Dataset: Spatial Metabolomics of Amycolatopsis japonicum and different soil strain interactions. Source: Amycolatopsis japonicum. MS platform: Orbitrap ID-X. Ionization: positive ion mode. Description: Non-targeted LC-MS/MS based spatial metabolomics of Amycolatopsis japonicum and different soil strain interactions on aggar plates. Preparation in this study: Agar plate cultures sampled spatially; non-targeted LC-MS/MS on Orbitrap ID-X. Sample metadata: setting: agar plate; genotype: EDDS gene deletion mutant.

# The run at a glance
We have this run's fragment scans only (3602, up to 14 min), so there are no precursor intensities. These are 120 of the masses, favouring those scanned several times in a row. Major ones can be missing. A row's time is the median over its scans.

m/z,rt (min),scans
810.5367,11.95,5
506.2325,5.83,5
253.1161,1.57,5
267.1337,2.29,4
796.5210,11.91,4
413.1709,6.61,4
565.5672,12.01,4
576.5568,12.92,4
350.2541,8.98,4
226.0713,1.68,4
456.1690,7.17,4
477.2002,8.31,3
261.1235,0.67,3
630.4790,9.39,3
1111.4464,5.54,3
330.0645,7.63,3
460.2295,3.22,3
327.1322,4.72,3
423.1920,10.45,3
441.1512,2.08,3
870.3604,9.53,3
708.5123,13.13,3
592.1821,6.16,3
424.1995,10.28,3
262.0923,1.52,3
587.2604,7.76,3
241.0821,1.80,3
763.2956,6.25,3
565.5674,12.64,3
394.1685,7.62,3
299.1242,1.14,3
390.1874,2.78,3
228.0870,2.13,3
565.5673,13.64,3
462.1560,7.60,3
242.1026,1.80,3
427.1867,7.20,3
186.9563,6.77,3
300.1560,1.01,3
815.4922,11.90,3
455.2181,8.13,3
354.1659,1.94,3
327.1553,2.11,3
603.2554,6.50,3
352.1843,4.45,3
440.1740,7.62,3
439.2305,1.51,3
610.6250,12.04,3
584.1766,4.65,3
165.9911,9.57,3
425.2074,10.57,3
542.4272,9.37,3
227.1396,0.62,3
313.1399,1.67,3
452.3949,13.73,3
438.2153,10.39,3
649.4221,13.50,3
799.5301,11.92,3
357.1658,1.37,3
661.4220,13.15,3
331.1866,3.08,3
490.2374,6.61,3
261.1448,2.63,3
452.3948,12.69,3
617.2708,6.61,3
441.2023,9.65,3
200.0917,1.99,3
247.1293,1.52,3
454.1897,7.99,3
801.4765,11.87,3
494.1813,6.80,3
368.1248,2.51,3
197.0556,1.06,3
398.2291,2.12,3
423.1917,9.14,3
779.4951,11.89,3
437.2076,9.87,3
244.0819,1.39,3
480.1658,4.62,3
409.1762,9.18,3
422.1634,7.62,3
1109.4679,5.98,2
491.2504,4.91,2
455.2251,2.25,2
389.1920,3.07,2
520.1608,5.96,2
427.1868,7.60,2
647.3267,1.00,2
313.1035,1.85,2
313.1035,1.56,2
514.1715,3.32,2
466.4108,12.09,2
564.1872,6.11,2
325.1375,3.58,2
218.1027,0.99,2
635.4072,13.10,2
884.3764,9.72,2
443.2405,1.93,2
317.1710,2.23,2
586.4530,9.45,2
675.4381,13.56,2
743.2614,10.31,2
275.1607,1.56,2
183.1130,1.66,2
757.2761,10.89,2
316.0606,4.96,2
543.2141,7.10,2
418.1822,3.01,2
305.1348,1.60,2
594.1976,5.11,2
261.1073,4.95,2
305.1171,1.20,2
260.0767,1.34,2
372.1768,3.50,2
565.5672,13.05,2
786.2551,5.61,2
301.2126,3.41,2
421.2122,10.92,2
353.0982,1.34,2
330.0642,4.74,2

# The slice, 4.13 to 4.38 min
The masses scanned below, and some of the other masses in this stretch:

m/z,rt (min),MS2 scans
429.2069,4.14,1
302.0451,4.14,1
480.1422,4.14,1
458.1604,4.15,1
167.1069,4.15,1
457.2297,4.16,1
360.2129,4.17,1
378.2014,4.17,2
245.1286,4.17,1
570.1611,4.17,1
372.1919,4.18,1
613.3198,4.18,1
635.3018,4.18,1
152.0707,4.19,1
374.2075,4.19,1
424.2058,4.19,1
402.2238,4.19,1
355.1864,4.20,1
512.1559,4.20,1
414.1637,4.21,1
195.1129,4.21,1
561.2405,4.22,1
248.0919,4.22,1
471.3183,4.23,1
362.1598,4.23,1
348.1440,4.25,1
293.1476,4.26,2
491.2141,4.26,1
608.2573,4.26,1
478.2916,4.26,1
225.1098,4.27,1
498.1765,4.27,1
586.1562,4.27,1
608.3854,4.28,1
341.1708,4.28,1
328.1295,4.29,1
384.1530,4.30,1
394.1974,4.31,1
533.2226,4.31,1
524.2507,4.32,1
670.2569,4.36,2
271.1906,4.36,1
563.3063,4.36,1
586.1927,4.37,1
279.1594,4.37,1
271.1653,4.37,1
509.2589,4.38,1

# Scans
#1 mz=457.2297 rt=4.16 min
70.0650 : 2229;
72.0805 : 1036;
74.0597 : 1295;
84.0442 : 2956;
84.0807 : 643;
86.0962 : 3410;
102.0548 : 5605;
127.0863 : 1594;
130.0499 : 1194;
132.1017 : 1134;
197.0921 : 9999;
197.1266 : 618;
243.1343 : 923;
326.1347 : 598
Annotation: Likely formula C20H32N4O8 ([M+H]+, ion C20H33N4O8+). Estimated probability 0.88.
Annotated peaks:
- 326.1347 = C14H20N3O6+
- 243.1343 = C11H19N2O4+
- 197.0921 = C9H13N2O3+
- 132.1017 = C6H14NO2+
- 130.0499 = C5H8NO3+
- 127.0863 = C6H11N2O+
- 102.0548 = C4H8NO2+
- 86.0962 = C5H12N+
- 84.0807 = C5H10N+
- 84.0442 = C4H6NO+
- 74.0597 = C3H8NO+
- 72.0805 = C4H10N+
- 70.0650 = C4H8N+

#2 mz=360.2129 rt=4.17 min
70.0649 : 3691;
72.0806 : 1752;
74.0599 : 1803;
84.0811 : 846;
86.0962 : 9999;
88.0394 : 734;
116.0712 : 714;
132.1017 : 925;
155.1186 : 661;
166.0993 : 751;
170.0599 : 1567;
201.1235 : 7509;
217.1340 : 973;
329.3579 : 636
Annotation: Likely formula C16H29N3O6 ([M+H]+, ion C16H30N3O6+). Estimated probability 0.92.
Annotated peaks:
- 217.1340 = C13H17N2O+
- 201.1235 = C9H17N2O3+
- 170.0599 = C11H8NO+
- 155.1186 = C8H15N2O+
- 132.1017 = C6H14NO2+
- 116.0712 = C5H10NO2+
- 88.0394 = C3H6NO2+
- 86.0962 = C5H12N+
- 84.0811 = C5H10N+
- 74.0599 = C3H8NO+
- 72.0806 = C4H10N+
- 70.0649 = C4H8N+

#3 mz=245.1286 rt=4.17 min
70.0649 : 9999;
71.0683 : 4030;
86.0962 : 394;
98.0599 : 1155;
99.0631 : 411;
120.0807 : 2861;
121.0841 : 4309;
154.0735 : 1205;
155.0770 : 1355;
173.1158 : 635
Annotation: [M+H]+ of C14H16N2O2; probably cyclo(L-Phe-D-Pro), O=C1NC(Cc2ccccc2)C(=O)N2CCCC12 or a near isomer. Estimated probability 0.88.
Annotated peaks:
- 154.0735 = C7H10N2O2+•
- 120.0807 = C8H10N+
- 98.0599 = C5H8NO+
- 70.0649 = C4H8N+

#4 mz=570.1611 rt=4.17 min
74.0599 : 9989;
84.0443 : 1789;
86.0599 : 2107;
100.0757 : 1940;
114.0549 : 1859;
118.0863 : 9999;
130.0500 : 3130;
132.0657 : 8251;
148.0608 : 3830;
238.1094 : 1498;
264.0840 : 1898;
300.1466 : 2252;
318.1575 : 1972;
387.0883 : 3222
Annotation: Fragments with one fitting formula: 148.0608 C5H10NO4+, 132.0657 C5H10NO3+, 130.0500 C5H8NO3+, 118.0863 C5H12NO2+, 114.0549 C5H8NO2+, 100.0757 C5H10NO+, 86.0599 C4H8NO+, 84.0443 C4H6NO+, 74.0599 C3H8NO+.

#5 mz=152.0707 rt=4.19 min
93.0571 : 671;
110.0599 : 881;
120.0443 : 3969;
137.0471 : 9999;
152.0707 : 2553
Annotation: Ion formula C8H10NO2+; adduct and structure open. Estimated probability 1.00.
Annotated peaks:
- 152.0707 = C8H10NO2+ (precursor)
- 137.0471 = C7H7NO2+•
- 120.0443 = C7H6NO+ loss of CH4O
- 110.0599 = C6H8NO+ loss of C2H2O

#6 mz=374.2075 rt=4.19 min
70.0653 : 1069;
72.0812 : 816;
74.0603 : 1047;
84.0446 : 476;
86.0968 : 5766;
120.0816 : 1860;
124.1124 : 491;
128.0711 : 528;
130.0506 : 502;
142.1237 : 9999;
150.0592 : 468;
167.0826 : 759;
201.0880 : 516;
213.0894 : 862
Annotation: Best ion formula, uncertain: C20H28N3O4+.

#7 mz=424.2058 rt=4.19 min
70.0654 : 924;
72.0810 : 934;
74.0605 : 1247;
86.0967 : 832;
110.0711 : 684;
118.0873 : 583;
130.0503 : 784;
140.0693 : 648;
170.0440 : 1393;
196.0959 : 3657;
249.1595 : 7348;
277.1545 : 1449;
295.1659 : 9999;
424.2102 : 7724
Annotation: Fragments with one fitting formula: 130.0503 C5H8NO3+, 110.0711 C5H8N3+, 86.0967 C5H12N+, 74.0605 C3H8NO+, 72.0810 C4H10N+, 70.0654 C4H8N+.

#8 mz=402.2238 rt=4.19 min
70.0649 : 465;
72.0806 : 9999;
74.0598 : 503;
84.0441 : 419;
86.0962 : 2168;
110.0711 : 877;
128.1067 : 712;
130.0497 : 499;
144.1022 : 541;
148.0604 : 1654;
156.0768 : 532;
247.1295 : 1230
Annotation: Likely formula C18H31N3O7 ([M+H]+, ion C18H32N3O7+). Estimated probability 0.97.
Annotated peaks:
- 247.1295 = C10H19N2O5+
- 156.0768 = C6H10N3O2+
- 148.0604 = C5H10NO4+
- 144.1022 = C7H14NO2+
- 130.0497 = C5H8NO3+
- 128.1067 = C7H14NO+
- 110.0711 = C5H8N3+
- 86.0962 = C5H12N+
- 84.0441 = C4H6NO+
- 74.0598 = C3H8NO+
- 72.0806 = C4H10N+
- 70.0649 = C4H8N+

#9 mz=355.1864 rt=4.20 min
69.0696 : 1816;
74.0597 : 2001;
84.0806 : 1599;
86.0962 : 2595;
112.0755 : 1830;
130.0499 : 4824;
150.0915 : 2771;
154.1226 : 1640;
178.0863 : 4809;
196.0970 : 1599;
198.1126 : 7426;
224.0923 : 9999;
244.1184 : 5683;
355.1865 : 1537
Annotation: Best ion formula, uncertain: C17H27N2O6+. Estimated probability 0.58.
Annotated peaks:
- 355.1865 = C17H27N2O6+ (precursor)
- 244.1184 = C11H18NO5+
- 224.0923 = C11H14NO4+
- 198.1126 = C10H16NO3+
- 196.0970 = C10H14NO3+
- 178.0863 = C10H12NO2+
- 154.1226 = C9H16NO+
- 150.0915 = C9H12NO+
- 130.0499 = C5H8NO3+
- 112.0755 = C6H10NO+
- 86.0962 = C5H12N+
- 84.0806 = C5H10N+
- 74.0597 = C3H8NO+
- 69.0696 = C5H9+

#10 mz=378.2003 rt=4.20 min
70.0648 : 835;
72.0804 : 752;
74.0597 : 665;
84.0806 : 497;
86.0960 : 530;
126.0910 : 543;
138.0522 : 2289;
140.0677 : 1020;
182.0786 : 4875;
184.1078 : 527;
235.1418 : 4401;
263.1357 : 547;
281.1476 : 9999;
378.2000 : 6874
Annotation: Likely formula C17H29N3O5 ([M+Na]+, ion C17H29N3NaO5+). Estimated probability 0.97.
Annotated peaks:
- 378.2000 = C17H29N3NaO5+ (precursor)
- 281.1476 = C12H22N2NaO4+ loss of C5H7NO
- 263.1357 = C12H20N2NaO3+
- 235.1418 = C11H20N2NaO2+
- 184.1078 = C8H14N3O2+
- 182.0786 = C7H13NNaO3+
- 140.0677 = C5H11NNaO2+
- 138.0522 = C5H9NNaO2+
- 126.0910 = C7H12NO+
- 86.0960 = C5H12N+
- 84.0806 = C5H10N+
- 74.0597 = C3H8NO+
- 72.0804 = C4H10N+
- 70.0648 = C4H8N+

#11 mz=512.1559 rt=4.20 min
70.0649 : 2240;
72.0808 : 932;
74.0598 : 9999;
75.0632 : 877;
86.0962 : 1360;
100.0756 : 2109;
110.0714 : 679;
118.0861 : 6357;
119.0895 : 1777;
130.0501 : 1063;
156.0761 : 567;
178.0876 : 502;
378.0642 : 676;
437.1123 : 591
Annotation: Fragments with one fitting formula: 156.0761 C6H10N3O2+, 130.0501 C5H8NO3+, 118.0861 C5H12NO2+, 110.0714 C5H8N3+, 100.0756 C5H10NO+, 86.0962 C5H12N+, 74.0598 C3H8NO+, 72.0808 C4H10N+, 70.0649 C4H8N+.

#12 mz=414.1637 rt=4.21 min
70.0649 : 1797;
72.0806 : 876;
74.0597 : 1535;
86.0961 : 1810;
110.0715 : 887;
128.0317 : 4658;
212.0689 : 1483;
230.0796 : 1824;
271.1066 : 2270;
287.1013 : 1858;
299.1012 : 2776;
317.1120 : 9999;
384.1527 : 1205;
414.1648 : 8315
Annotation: Best ion formula, uncertain: C19H25N3NaO6+. Estimated probability 0.81.
Annotated peaks:
- 414.1648 = C19H25N3NaO6+ (precursor)
- 384.1527 = C18H23N3NaO5+ loss of CH2O
- 317.1120 = C16H17N2O5+ loss of C3H8NNaO
- 230.0796 = C11H13NNaO3+
- 212.0689 = C11H11NNaO2+
- 128.0317 = C3H7NNaO3+
- 110.0715 = C5H8N3+
- 86.0961 = C5H12N+
- 74.0597 = C3H8NO+
- 72.0806 = C4H10N+
- 70.0649 = C4H8N+

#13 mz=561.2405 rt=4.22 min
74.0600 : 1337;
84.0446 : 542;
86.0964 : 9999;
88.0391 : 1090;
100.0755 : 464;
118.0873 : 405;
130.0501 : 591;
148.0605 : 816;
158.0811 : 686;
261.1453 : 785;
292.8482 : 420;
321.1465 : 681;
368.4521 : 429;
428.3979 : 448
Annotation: Formula C32H33FN2O6 ([M+H]+), rings plus double bonds: 17. No structure assigned.
Annotated peaks:
- 321.1465 = C13H22FN2O6+
- 261.1453 = C11H21N2O5+
- 158.0811 = C7H12NO3+
- 148.0605 = C5H10NO4+
- 130.0501 = C5H8NO3+
- 100.0755 = C5H10NO+
- 88.0391 = C3H6NO2+
- 86.0964 = C5H12N+
- 84.0446 = C4H6NO+
- 74.0600 = C3H8NO+

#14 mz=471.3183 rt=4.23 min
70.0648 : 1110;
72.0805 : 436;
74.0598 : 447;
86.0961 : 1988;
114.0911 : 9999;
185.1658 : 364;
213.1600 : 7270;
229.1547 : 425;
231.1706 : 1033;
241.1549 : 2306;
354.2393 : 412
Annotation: Best ion formula, uncertain: C23H43N4O6+. Estimated probability 0.85.
Structure candidates for C23H42N4O6 [M+H]+, most likely first:
- COC(=O)C(NC(=O)C(NC(=O)C(NC(=O)C(NC(C)=O)C(C)C)C(C)C)C(C)C)C(C)C 11%
- CCC(C)C(NC(=O)C(NC(=O)C(NC(=O)C(NC=O)C(C)C)C(C)CC)C(C)C)C(=O)O (in silico) 4%
- CCC(C)C(NC=O)C(=O)NC(C(=O)NC(C(=O)NC(C(=O)O)C(C)C)C(C)C)C(C)CC (in silico) 3%
- other 82%
Annotated peaks:
- 354.2393 = C18H32N3O4+
- 241.1549 = C12H21N2O3+
- 231.1706 = C11H23N2O3+
- 229.1547 = C11H21N2O3+
- 213.1600 = C11H21N2O2+
- 114.0911 = C6H12NO+
- 86.0961 = C5H12N+
- 74.0598 = C3H8NO+
- 72.0805 = C4H10N+
- 70.0648 = C4H8N+

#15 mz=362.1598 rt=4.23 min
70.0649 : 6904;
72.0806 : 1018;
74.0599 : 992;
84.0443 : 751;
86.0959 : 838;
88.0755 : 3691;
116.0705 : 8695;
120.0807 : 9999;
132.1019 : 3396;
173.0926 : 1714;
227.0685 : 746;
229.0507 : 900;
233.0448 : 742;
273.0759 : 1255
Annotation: Best ion formula, uncertain: C19H24NO6+. Estimated probability 0.73.
Annotated peaks:
- 273.0759 = C15H13O5+ loss of C4H11NO
- 233.0448 = C12H9O5+
- 132.1019 = C6H14NO2+
- 120.0807 = C8H10N+
- 116.0705 = C5H10NO2+
- 88.0755 = C4H10NO+
- 86.0959 = C5H12N+
- 84.0443 = C4H6NO+
- 74.0599 = C3H8NO+
- 72.0806 = C4H10N+
- 70.0649 = C4H8N+

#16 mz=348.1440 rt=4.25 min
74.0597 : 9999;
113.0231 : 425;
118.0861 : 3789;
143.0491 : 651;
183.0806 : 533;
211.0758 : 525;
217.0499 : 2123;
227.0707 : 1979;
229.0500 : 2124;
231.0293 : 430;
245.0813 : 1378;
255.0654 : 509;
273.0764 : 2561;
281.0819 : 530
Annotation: Best ion formula, uncertain: C18H22NO6+. Estimated probability 0.65.
Annotated peaks:
- 273.0764 = C15H13O5+ loss of C3H9NO
- 255.0654 = C15H11O4+
- 245.0813 = C14H13O4+
- 231.0293 = C12H7O5+
- 229.0500 = C13H9O4+
- 227.0707 = C14H11O3+
- 217.0499 = C12H9O4+
- 211.0758 = C14H11O2+
- 183.0806 = C13H11O+
- 143.0491 = C10H7O+
- 118.0861 = C5H12NO2+
- 113.0231 = C5H5O3+
- 74.0597 = C3H8NO+

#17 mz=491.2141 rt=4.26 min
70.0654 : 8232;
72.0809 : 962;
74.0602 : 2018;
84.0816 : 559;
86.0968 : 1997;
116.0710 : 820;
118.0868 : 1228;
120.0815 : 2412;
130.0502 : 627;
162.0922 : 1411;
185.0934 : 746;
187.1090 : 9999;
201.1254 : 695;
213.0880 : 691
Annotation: Best ion formula, uncertain: C23H31N4O8+. Estimated probability 0.53.
Structure candidates for C23H30N4O8 [M+H]+, most likely first:
- CC(=O)NC(Cc1ccccc1)C(=O)NC(CC(=O)O)C(=O)N1CCCC1C(=O)NC(C)C(=O)O (in silico) 10%
- other 90%
Annotated peaks:
- 162.0922 = C10H12NO+
- 130.0502 = C5H8NO3+
- 120.0815 = C8H10N+
- 118.0868 = C5H12NO2+
- 116.0710 = C5H10NO2+
- 86.0968 = C5H12N+
- 84.0816 = C5H10N+
- 74.0602 = C3H8NO+
- 72.0809 = C4H10N+
- 70.0654 = C4H8N+

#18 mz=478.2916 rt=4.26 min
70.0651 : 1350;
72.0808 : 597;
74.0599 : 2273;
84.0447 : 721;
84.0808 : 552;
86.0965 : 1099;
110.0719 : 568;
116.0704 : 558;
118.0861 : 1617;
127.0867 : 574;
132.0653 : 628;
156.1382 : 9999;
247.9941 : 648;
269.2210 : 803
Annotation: Fragments with one fitting formula: 156.1382 C9H18NO+, 132.0653 C5H10NO3+, 127.0867 C6H11N2O+, 118.0861 C5H12NO2+, 116.0704 C5H10NO2+, 86.0965 C5H12N+, 84.0808 C5H10N+, 84.0447 C4H6NO+, 74.0599 C3H8NO+, 72.0808 C4H10N+, 70.0651 C4H8N+. Candidate ion formulas, none certain: C25H40N3O6+ 0.36.

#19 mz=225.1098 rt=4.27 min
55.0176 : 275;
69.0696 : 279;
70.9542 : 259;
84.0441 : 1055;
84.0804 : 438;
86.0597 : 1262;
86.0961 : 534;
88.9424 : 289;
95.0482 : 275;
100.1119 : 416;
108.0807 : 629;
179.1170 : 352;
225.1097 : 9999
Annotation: Fragments with one fitting formula: 108.0807 C7H10N+, 86.0961 C5H12N+, 86.0597 C4H8NO+, 84.0804 C5H10N+, 69.0696 C5H9+, 55.0176 C3H3O+.

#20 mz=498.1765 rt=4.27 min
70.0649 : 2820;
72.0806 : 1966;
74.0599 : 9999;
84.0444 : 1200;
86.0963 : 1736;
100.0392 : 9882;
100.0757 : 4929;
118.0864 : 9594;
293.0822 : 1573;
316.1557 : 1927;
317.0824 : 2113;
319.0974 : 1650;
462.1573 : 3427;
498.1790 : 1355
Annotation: Fragments with one fitting formula: 118.0864 C5H12NO2+, 100.0757 C5H10NO+, 100.0392 C4H6NO2+, 86.0963 C5H12N+, 84.0444 C4H6NO+, 74.0599 C3H8NO+, 72.0806 C4H10N+, 70.0649 C4H8N+.

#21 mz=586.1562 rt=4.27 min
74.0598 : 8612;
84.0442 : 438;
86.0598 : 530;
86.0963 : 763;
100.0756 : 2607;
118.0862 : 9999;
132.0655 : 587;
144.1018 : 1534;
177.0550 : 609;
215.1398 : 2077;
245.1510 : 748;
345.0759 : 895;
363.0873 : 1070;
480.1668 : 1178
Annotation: Fragments with one fitting formula: 144.1018 C7H14NO2+, 132.0655 C5H10NO3+, 118.0862 C5H12NO2+, 100.0756 C5H10NO+, 86.0963 C5H12N+, 86.0598 C4H8NO+, 74.0598 C3H8NO+.

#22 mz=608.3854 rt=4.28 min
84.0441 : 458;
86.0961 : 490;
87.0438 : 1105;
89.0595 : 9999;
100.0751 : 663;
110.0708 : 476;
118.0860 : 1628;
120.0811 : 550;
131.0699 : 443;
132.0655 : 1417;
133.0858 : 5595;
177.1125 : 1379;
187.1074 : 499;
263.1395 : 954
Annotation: [M+NH4]+ of C26H54O14: HO-PEG13-OH, OCCOCCOCCOCCOCCOCCOCCOCCOCCOCCOCCOCCOCCO. Estimated probability 0.92. Likely class: Organooxygen compounds.
Structure candidates for C26H54O14 [M+NH4]+, most likely first:
- HO-PEG13-OH, OCCOCCOCCOCCOCCOCCOCCOCCOCCOCCOCCOCCOCCO 92%
- other 8%
Annotated peaks:
- 177.1125 = C8H17O4+ from *CCOCCOCCOCCO
- 133.0858 = C6H13O3+ from *CCOCCOCCO
- 131.0699 = C6H11O3+
- 89.0595 = C4H9O2+ from *CCOCCO
- 87.0438 = C4H7O2+

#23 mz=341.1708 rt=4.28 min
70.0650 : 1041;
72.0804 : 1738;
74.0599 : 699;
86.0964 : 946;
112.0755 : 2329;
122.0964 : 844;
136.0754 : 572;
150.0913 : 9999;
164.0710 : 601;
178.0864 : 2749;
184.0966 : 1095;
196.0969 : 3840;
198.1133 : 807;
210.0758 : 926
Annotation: Likely formula C16H24N2O6 ([M+H]+, ion C16H25N2O6+). Estimated probability 0.80.
Annotated peaks:
- 210.0758 = C10H12NO4+
- 198.1133 = C10H16NO3+
- 196.0969 = C10H14NO3+
- 184.0966 = C9H14NO3+
- 178.0864 = C10H12NO2+
- 164.0710 = C9H10NO2+
- 150.0913 = C9H12NO+
- 136.0754 = C8H10NO+
- 122.0964 = C8H12N+
- 112.0755 = C6H10NO+
- 86.0964 = C5H12N+
- 74.0599 = C3H8NO+
- 72.0804 = C4H10N+
- 70.0650 = C4H8N+

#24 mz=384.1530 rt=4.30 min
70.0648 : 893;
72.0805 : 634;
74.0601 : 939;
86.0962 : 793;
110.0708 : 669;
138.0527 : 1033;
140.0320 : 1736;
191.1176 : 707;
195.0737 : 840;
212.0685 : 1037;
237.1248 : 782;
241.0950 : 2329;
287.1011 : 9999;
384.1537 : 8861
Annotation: Fragments with one fitting formula: 110.0708 C5H8N3+, 86.0962 C5H12N+, 74.0601 C3H8NO+, 72.0805 C4H10N+, 70.0648 C4H8N+. Candidate ion formulas, none certain: C18H21F3N3O3+ 0.33.

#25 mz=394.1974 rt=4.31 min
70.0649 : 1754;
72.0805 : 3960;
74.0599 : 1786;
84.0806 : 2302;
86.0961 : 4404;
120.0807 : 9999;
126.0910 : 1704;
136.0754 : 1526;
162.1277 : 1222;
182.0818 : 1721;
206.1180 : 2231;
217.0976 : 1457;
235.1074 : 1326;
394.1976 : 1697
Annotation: Likely formula C19H27N3O6 ([M+H]+, ion C19H28N3O6+). Estimated probability 0.83.
Structure candidates for C19H27N3O6 [M+H]+, most likely first:
- Phe-Asp-Leu, CC(C)CC(NC(=O)C(CC(=O)O)NC(=O)C(N)Cc1ccccc1)C(=O)O 8%
- Phe-Asp-Ile, CCC(C)C(NC(=O)C(CC(=O)O)NC(=O)C(N)Cc1ccccc1)C(=O)O 6%
- Leu-Phe-Asp, CC(C)CC(N)C(=O)NC(Cc1ccccc1)C(=O)NC(CC(=O)O)C(=O)O 5%
- Asp-Phe-Leu, CC(C)CC(NC(=O)C(Cc1ccccc1)NC(=O)C(N)CC(=O)O)C(=O)O 5%
- other 76%
Annotated peaks:
- 394.1976 = C19H28N3O6+ (precursor)
- 235.1074 = C12H15N2O3+
- 217.0976 = C12H13N2O2+
- 206.1180 = C12H16NO2+
- 182.0818 = C9H12NO3+
- 162.1277 = C11H16N+
- 136.0754 = C8H10NO+
- 126.0910 = C7H12NO+
- 120.0807 = C8H10N+
- 86.0961 = C5H12N+
- 84.0806 = C5H10N+
- 74.0599 = C3H8NO+
- 72.0805 = C4H10N+
- 70.0649 = C4H8N+

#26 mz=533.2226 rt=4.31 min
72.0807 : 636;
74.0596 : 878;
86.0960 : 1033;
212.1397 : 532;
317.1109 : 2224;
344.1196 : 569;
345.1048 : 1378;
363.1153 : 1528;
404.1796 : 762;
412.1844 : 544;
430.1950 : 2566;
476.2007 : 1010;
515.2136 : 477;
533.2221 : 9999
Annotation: Neutral losses: C5H7NO3 to 404.1796. Fragments with one fitting formula: 86.0960 C5H12N+, 74.0596 C3H8NO+, 72.0807 C4H10N+. Candidate ion formulas, none certain: C29H33N4O4S+ 0.18.

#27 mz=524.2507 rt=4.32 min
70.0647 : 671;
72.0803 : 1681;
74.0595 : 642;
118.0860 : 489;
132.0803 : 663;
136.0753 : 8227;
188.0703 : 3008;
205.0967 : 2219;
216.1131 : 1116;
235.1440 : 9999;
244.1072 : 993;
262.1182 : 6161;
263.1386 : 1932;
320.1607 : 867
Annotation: Likely formula C27H33N5O6 ([M+H]+, ion C27H34N5O6+). Estimated probability 1.00. Likely class: Polypeptides.
Structure candidates for C27H33N5O6 [M+H]+, most likely first:
- CC(C)C(NC(=O)C(N)Cc1ccc(O)cc1)C(=O)NCC(=O)NC(Cc1c[nH]c2ccccc12)C(=O)O (in silico) 18%
- other 82%
Annotated peaks:
- 320.1607 = C16H22N3O4+
- 263.1386 = C14H19N2O3+
- 262.1182 = C13H16N3O3+
- 244.1072 = C13H14N3O2+
- 235.1440 = C13H19N2O2+
- 216.1131 = C12H14N3O+
- 205.0967 = C11H13N2O2+
- 188.0703 = C11H10NO2+
- 136.0753 = C8H10NO+
- 132.0803 = C9H10N+
- 118.0860 = C5H12NO2+
- 74.0595 = C3H8NO+
- 72.0803 = C4H10N+
- 70.0647 = C4H8N+

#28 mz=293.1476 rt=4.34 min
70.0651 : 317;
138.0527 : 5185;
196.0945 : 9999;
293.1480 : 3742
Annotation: Likely formula C13H22N2O4 ([M+Na]+, ion C13H22N2NaO4+). Estimated probability 0.97.
Structure candidates for C13H22N2O4 [M+Na]+, most likely first:
- CC(=O)NC(CC(C)C)C(=O)N1CCCC1C(=O)O 7%
- CCC(C)C(NC(C)=O)C(=O)N1CCCC1C(=O)O (in silico) 4%
- other 89%
Annotated peaks:
- 293.1480 = C13H22N2NaO4+ (precursor)
- 196.0945 = C8H15NNaO3+ loss of C5H7NO
- 138.0527 = C5H9NNaO2+

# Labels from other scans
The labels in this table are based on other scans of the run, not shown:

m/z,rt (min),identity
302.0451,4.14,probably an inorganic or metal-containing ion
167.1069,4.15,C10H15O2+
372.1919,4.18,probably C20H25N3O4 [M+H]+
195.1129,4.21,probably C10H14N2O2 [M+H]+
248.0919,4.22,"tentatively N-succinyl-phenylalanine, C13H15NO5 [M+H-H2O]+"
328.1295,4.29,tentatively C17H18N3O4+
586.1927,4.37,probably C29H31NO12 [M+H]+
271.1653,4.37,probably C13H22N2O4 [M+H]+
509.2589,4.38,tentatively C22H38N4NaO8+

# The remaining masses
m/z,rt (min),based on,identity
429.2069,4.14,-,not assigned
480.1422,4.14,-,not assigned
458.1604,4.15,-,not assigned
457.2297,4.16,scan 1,probably C20H32N4O8 [M+H]+
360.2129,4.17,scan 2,probably C16H29N3O6 [M+H]+
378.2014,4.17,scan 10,probably C17H29N3O5 [M+Na]+
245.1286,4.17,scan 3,"likely cyclo(L-Phe-D-Pro) or an isomer, C14H16N2O2 [M+H]+"
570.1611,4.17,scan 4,not assigned
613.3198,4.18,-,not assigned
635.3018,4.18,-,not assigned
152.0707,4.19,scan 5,C8H10NO2+
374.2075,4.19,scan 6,tentatively C20H28N3O4+
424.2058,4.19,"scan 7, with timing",probably [M+Na]+ of the molecule that gives 402.2238 (C18H31N3O7)
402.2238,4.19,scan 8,probably C18H31N3O7 [M+H]+
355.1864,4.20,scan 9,tentatively C17H27N2O6+
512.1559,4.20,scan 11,not assigned
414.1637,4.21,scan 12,tentatively C19H25N3NaO6+
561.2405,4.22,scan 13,probably C32H33FN2O6 [M+H]+
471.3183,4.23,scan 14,tentatively C23H43N4O6+
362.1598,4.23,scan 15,tentatively C19H24NO6+
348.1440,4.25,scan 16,tentatively C18H22NO6+
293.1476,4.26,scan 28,probably C13H22N2O4 [M+Na]+
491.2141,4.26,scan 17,tentatively C23H31N4O8+
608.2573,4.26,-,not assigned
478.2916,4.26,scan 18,not assigned
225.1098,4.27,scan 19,not assigned
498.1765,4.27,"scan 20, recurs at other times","not assigned (perhaps background, or a peak's tail)"
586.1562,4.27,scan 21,not assigned
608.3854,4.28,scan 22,"HO-PEG13-OH, C26H54O14 [M+NH4]+, usually a lab contaminant"
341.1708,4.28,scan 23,probably C16H24N2O6 [M+H]+
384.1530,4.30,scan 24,not assigned
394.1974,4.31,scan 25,probably C19H27N3O6 [M+H]+
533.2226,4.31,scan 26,not assigned
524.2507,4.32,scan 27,probably C27H33N5O6 [M+H]+
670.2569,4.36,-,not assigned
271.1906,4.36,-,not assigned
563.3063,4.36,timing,probably [2M+Na]+ of the molecule that gives 271.1653 (C13H22N2O4)
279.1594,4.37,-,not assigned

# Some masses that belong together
- At 4.19 min, 2 masses probably come from one molecule, C18H31N3O7: 402.2238 [M+H]+ and 424.2058 [M+Na]+.
- At 4.37 min, 2 masses probably come from one molecule, C13H22N2O4: 271.1653 [M+H]+ and 563.3063 [2M+Na]+.